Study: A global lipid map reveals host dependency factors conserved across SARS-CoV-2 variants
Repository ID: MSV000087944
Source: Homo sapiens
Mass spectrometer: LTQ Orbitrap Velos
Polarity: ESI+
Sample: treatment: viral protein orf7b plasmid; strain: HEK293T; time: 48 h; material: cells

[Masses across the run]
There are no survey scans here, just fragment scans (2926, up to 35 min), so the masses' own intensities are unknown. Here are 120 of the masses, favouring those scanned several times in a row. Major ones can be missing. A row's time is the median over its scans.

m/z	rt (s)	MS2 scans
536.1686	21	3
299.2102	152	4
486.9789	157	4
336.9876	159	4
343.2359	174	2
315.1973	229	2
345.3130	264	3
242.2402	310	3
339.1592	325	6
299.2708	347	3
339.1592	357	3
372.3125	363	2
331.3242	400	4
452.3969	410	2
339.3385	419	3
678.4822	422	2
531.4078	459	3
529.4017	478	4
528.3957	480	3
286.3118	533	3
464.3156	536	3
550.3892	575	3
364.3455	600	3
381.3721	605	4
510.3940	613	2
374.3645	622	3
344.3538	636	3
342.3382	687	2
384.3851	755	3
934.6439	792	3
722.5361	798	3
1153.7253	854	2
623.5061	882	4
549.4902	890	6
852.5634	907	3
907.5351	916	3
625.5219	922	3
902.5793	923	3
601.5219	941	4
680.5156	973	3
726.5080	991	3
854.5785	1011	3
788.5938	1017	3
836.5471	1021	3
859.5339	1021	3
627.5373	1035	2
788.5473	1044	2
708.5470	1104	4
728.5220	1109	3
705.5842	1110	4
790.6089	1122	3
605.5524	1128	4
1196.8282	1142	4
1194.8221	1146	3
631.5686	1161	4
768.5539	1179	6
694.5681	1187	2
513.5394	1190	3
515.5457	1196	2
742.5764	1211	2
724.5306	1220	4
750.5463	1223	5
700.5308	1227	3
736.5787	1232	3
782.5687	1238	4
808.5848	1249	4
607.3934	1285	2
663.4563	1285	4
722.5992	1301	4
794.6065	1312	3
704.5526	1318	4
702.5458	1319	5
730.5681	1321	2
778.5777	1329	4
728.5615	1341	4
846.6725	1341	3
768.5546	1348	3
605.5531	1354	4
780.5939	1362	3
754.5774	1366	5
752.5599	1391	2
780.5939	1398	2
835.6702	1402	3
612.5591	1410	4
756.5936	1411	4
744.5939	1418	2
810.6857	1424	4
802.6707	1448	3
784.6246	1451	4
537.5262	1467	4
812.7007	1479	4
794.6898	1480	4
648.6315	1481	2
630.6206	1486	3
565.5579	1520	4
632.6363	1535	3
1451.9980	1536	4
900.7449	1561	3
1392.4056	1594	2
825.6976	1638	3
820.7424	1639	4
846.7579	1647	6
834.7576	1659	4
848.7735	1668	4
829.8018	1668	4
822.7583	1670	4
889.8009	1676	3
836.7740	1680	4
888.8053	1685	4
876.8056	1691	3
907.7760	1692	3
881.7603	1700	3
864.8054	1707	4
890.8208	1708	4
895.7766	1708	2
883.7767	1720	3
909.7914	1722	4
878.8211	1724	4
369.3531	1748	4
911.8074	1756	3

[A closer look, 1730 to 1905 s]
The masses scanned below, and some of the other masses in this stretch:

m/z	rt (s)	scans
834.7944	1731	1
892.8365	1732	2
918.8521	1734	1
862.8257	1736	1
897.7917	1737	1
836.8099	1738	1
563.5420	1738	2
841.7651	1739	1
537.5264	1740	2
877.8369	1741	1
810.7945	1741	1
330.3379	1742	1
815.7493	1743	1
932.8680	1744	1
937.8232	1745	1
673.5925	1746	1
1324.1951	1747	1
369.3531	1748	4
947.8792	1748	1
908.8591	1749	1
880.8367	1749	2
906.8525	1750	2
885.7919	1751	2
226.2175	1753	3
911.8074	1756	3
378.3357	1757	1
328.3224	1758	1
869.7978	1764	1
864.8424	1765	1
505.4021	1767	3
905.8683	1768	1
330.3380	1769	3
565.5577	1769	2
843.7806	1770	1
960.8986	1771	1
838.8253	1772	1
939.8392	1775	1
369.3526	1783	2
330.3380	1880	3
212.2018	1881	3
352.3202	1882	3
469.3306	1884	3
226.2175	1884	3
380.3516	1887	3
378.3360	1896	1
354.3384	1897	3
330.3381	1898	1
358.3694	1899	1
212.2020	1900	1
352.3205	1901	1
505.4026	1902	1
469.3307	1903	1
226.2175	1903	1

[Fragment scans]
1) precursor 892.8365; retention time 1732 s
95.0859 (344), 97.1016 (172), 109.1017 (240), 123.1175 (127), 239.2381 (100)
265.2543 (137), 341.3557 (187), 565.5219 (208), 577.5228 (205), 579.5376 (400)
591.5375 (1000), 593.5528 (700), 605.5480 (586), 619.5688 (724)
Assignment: Level 3: TG 53:1 | C56H106O6 | [M+NH4]+.
Peak formulas, by exact mass: 95.0859: C7H11+; 97.1016: C7H13+; 109.1017: C8H13+; 123.1175: C9H15+; 239.2381: C16H31O+; 265.2543: C18H33O+; 565.5219: C36H69O4+; 577.5228: C37H69O4+; 579.5376: C37H71O4+; 591.5375: C38H71O4+; 593.5528: C38H73O4+; 619.5688: C40H75O4+

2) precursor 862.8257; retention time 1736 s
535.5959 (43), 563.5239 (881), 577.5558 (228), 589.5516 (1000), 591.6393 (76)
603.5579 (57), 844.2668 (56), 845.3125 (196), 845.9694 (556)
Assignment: Ion formula probably C55H108NO5+.

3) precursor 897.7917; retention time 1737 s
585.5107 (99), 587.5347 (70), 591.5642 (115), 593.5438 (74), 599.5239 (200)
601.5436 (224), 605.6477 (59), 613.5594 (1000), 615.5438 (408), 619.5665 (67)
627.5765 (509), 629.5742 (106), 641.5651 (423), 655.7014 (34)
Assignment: Comes out with scan 1, and the two masses fit one molecule, C56H106O6, as [M+NH4]+ there and [M+Na]+ here. The ion is then C56H106NaO6+.

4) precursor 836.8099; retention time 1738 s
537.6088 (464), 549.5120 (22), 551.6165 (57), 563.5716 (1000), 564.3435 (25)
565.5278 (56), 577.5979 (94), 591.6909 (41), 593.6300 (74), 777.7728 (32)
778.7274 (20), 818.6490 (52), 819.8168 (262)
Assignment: Ion formula probably C53H106NO5+.

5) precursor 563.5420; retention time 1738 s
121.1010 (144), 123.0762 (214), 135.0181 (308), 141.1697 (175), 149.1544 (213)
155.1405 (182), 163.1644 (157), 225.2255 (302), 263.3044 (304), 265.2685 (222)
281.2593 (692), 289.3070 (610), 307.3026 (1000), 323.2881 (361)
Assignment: Ion formula probably C37H71O3+. Much of the strong signal is not assigned to this ion.

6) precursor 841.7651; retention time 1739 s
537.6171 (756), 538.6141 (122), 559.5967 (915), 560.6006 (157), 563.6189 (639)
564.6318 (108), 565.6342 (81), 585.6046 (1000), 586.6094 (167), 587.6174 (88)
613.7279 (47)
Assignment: Composition C53H102NaO5+; not identified further. This ion alone may not settle the call.

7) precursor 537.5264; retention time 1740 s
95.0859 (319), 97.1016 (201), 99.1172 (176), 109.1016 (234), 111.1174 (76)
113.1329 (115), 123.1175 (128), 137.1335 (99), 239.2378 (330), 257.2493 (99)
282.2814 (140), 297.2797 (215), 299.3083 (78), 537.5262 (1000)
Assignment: Candidate ion formulas, none certain: C35H69O3+, score 0.81. The first would be C35H68O3 as [M+H]+. If C35H69O3+: assigned product ions: 297.2797 C19H37O2+, 257.2493 C16H33O2+, 239.2378 C16H31O+, 137.1335 C10H17+, 123.1175 C9H15+, 113.1329 C8H17+, 111.1174 C8H15+, 109.1016 C8H13+, 99.1172 C7H15+, 97.1016 C7H13+, 95.0859 C7H11+. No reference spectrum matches.

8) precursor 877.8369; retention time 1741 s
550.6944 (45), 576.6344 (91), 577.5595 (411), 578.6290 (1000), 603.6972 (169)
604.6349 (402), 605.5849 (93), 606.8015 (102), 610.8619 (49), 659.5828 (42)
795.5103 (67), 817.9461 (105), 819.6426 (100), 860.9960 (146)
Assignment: Ion formula probably C55H109N2O5+. A better scan would help confirm this.

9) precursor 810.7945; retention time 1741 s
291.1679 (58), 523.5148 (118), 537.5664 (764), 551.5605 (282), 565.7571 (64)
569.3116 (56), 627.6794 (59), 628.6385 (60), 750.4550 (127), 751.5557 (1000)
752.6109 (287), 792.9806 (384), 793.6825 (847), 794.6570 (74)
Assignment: Ion formula probably C51H104NO5+. A better scan would help confirm this. Much of the strong signal is not assigned to this ion.

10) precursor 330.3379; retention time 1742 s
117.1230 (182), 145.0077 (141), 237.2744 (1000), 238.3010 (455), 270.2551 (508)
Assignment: Composition C20H44NO2+; not identified further. Much of the strong signal is not assigned to this ion.

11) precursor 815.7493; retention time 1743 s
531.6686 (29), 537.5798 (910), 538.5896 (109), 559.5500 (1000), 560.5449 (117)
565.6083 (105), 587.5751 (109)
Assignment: Ion formula probably C51H100NaO5+. This ion alone may not settle the call.

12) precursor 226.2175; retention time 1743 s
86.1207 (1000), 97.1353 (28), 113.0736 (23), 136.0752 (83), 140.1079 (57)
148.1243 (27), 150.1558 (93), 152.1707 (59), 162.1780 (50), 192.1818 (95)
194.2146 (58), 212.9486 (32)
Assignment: Ion formula probably C14H28NO+. A better scan would help confirm this. Much of the strong signal is not assigned to this ion.

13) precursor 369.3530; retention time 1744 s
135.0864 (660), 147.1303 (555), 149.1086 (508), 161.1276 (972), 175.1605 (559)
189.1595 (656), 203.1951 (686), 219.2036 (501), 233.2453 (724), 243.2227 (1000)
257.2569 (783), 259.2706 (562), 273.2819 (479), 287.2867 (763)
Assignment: Composition C27H45+; not identified further. A better scan would help confirm this. Much of the strong signal is not assigned to this ion.

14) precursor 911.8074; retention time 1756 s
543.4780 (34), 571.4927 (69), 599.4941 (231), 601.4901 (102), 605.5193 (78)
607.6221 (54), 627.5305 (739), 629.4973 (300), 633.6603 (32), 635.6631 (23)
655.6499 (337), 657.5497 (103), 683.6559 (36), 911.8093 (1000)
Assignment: Ion formula probably C57H108NaO6+. A better scan would help confirm this.

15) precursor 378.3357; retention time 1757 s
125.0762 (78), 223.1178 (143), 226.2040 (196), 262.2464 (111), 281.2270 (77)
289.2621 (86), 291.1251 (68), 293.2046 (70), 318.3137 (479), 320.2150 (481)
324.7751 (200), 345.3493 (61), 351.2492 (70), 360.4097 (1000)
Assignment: Ion formula probably C22H45NNaO2+. This ion alone may not settle the call. Much of the strong signal is not assigned to this ion.

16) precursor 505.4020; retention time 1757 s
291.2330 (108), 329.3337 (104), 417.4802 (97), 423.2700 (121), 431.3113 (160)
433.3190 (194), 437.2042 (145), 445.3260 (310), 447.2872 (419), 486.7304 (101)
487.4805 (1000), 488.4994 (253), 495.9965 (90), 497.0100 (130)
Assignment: Ion formula probably C30H53N2O4+. A better scan would help confirm this. Much of the strong signal is not assigned to this ion.

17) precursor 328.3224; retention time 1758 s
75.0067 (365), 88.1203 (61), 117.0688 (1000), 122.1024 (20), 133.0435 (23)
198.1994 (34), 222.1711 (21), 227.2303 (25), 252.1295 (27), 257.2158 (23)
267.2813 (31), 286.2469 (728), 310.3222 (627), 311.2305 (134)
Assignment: Composition C20H42NO2+; not identified further. Much of the strong signal is not assigned to this ion.

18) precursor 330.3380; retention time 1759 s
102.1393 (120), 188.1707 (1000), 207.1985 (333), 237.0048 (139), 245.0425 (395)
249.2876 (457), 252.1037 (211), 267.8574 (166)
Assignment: Ion formula probably C20H44NO2+. Much of the strong signal is not assigned to this ion.

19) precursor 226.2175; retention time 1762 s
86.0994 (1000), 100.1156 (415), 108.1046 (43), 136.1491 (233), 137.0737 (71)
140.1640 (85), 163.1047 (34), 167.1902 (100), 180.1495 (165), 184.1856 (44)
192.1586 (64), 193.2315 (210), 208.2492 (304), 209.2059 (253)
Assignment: Ion formula probably C14H28NO+. A better scan would help confirm this. Much of the strong signal is not assigned to this ion.

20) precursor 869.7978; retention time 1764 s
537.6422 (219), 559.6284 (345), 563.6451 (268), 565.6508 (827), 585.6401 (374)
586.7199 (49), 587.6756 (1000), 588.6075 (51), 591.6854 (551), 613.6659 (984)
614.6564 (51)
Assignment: Ion formula probably C55H106NaO5+. This ion alone may not settle the call.

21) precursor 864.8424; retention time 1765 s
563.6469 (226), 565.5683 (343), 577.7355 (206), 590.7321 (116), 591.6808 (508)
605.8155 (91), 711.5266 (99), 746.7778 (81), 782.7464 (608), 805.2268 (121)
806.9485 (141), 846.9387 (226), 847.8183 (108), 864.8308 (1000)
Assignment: Ion formula probably C55H110NO5+. A better scan would help confirm this.

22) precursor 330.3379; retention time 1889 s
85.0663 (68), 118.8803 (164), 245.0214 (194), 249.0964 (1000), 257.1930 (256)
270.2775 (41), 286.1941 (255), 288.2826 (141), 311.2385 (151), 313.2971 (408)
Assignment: Ion formula probably C20H44NO2+. Much of the strong signal is not assigned to this ion.

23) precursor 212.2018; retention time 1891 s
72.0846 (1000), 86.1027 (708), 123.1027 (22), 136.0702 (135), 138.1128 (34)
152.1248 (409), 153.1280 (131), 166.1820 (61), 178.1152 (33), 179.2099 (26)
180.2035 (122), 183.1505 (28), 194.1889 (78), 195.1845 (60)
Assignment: Ion formula probably C13H26NO+. Much of the strong signal is not assigned to this ion.

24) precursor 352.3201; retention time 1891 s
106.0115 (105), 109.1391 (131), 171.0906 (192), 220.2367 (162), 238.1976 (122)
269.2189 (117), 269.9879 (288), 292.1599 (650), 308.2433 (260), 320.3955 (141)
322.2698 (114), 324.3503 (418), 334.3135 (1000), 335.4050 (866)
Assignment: Ion formula probably C20H43NNaO2+. This ion alone may not settle the call. Much of the strong signal is not assigned to this ion.

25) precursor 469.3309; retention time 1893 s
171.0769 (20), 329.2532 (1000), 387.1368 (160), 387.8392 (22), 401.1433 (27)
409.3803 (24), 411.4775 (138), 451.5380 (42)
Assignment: Ion formula probably C28H46NaO4+. A better scan would help confirm this. Much of the strong signal is not assigned to this ion.

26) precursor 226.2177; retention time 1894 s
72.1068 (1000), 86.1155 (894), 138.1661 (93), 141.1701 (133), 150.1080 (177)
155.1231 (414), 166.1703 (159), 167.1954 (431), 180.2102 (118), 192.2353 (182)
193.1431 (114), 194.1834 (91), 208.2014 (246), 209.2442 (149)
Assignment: Ion formula probably C14H28NO+. A better scan would help confirm this. Much of the strong signal is not assigned to this ion.

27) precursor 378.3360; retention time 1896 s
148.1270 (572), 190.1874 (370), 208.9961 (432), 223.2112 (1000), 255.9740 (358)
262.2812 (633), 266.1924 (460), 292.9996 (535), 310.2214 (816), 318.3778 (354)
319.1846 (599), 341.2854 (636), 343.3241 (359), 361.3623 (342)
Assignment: Ion formula probably C22H45NNaO2+. This ion alone may not settle the call. Much of the strong signal is not assigned to this ion.

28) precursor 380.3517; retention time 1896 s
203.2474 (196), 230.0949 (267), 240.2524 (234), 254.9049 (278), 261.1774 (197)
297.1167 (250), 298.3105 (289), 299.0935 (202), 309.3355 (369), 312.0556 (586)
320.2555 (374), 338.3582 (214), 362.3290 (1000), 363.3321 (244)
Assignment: Ion formula probably C22H47NNaO2+. This ion alone may not settle the call. Much of the strong signal is not assigned to this ion.

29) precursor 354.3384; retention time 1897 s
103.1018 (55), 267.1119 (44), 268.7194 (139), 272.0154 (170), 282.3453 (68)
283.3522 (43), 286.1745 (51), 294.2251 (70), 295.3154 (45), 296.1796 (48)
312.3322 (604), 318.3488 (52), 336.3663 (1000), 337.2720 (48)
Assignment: Composition C22H44NO2+; not identified further. A better scan would help confirm this. Much of the strong signal is not assigned to this ion.

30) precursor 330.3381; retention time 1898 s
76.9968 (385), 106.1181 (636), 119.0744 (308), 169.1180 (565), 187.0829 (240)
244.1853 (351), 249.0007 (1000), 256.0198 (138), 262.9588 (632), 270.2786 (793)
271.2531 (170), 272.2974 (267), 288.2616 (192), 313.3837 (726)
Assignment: Ion formula probably C20H44NO2+. Much of the strong signal is not assigned to this ion.

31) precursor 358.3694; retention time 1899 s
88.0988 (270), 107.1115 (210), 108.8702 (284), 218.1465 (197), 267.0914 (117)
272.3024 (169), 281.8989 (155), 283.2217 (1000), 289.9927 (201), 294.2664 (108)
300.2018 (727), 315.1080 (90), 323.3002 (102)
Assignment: Ion formula probably C22H48NO2+. A better scan would help confirm this.

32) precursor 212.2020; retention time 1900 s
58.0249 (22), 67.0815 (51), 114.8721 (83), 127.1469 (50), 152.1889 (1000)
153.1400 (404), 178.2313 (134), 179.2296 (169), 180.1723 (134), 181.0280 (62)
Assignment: Ion formula probably C13H26NO+. A better scan would help confirm this. Much of the strong signal is not assigned to this ion.

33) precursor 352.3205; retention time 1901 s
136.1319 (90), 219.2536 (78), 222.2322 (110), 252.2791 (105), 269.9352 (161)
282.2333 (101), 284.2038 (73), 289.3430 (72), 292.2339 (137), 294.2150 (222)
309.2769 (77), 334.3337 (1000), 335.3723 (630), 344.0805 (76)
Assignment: Ion formula probably C20H43NNaO2+. This ion alone may not settle the call. Much of the strong signal is not assigned to this ion.

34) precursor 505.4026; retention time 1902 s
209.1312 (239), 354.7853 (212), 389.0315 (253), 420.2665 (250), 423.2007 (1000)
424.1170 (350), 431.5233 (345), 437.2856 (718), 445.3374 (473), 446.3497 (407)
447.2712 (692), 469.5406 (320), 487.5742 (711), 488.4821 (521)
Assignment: Ion formula probably C30H53N2O4+. A better scan would help confirm this. Much of the strong signal is not assigned to this ion.

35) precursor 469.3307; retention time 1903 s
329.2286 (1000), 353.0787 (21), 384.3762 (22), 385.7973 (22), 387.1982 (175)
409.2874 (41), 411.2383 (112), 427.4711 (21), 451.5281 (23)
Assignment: Ion formula probably C28H46NaO4+. A better scan would help confirm this.

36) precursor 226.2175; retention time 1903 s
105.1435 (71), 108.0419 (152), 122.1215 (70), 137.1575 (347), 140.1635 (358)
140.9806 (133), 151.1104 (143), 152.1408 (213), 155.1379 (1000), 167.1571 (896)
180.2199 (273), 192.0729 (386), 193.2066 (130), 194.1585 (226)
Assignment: Ion formula probably C14H28NO+. A better scan would help confirm this. Much of the strong signal is not assigned to this ion.

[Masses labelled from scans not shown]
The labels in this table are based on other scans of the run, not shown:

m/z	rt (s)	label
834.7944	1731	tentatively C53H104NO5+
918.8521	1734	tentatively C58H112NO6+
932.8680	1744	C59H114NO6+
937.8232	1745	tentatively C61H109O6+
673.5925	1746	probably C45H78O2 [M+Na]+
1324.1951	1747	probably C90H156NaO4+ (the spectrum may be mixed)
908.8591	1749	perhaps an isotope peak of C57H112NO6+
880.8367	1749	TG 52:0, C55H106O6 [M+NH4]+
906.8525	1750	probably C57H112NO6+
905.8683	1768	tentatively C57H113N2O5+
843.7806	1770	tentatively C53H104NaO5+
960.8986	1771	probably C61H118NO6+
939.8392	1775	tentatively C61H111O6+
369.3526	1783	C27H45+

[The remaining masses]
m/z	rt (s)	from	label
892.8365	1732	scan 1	TG 53:1, C56H106O6 [M+NH4]+
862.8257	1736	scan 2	tentatively C55H108NO5+
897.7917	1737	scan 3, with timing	probably [M+Na]+ of the molecule that gives 892.8365 (TG 53:1)
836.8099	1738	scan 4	tentatively C53H106NO5+
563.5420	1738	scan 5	tentatively C37H71O3+ (the spectrum may be mixed)
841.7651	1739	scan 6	probably C53H102NaO5+
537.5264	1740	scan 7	unknown
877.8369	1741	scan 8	tentatively C55H109N2O5+
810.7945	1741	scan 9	tentatively C51H104NO5+ (the spectrum may be mixed)
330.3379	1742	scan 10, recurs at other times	probably C20H44NO2+ (the spectrum may be mixed) (perhaps background, or a peak's tail)
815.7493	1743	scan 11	tentatively C51H100NaO5+
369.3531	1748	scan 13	probably C27H45+ (the spectrum may be mixed)
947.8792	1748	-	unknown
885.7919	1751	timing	probably [M+Na]+ of the molecule that gives 880.8367 (TG 52:0)
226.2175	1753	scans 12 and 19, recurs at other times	tentatively C14H28NO+ (the spectrum may be mixed) (perhaps background, or a peak's tail)
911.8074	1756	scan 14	tentatively C57H108NaO6+
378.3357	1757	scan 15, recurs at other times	tentatively C22H45NNaO2+ (the spectrum may be mixed) (perhaps background, or a peak's tail)
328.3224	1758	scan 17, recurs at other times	probably C20H42NO2+ (the spectrum may be mixed) (perhaps background, or a peak's tail)
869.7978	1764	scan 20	tentatively C55H106NaO5+
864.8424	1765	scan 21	tentatively C55H110NO5+
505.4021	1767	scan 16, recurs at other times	tentatively C30H53N2O4+ (the spectrum may be mixed) (perhaps background, or a peak's tail)
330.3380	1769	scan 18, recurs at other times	tentatively C20H44NO2+ (the spectrum may be mixed) (perhaps background, or a peak's tail)
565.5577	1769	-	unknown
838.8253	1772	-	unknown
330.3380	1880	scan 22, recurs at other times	tentatively C20H44NO2+ (the spectrum may be mixed) (perhaps background, or a peak's tail)
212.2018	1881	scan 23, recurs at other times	tentatively C13H26NO+ (the spectrum may be mixed) (perhaps background, or a peak's tail)
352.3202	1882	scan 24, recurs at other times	tentatively C20H43NNaO2+ (the spectrum may be mixed) (perhaps background, or a peak's tail)
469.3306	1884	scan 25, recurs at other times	tentatively C28H46NaO4+ (the spectrum may be mixed) (perhaps background, or a peak's tail)
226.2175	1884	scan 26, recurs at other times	tentatively C14H28NO+ (the spectrum may be mixed) (perhaps background, or a peak's tail)
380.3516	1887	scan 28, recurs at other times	tentatively C22H47NNaO2+ (the spectrum may be mixed) (perhaps background, or a peak's tail)
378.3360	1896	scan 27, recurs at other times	tentatively C22H45NNaO2+ (the spectrum may be mixed) (perhaps background, or a peak's tail)
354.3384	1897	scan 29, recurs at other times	probably C22H44NO2+ (the spectrum may be mixed) (perhaps background, or a peak's tail)
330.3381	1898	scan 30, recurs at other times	tentatively C20H44NO2+ (the spectrum may be mixed) (perhaps background, or a peak's tail)
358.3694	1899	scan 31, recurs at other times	tentatively C22H48NO2+ (perhaps background, or a peak's tail)
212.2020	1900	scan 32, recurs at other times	tentatively C13H26NO+ (the spectrum may be mixed) (perhaps background, or a peak's tail)
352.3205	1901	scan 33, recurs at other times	tentatively C20H43NNaO2+ (the spectrum may be mixed) (perhaps background, or a peak's tail)
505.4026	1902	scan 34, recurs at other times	tentatively C30H53N2O4+ (the spectrum may be mixed) (perhaps background, or a peak's tail)
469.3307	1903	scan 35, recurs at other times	tentatively C28H46NaO4+ (perhaps background, or a peak's tail)
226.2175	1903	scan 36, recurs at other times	tentatively C14H28NO+ (the spectrum may be mixed) (perhaps background, or a peak's tail)

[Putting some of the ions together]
- At 1732 s, 2 masses probably come from one molecule, TG 53:1 (C56H106O6): 892.8365 [M+NH4]+ and 897.7917 [M+Na]+.
- At 1749 s, 2 masses probably come from one molecule, TG 52:0 (C55H106O6): 880.8367 [M+NH4]+ and 885.7919 [M+Na]+.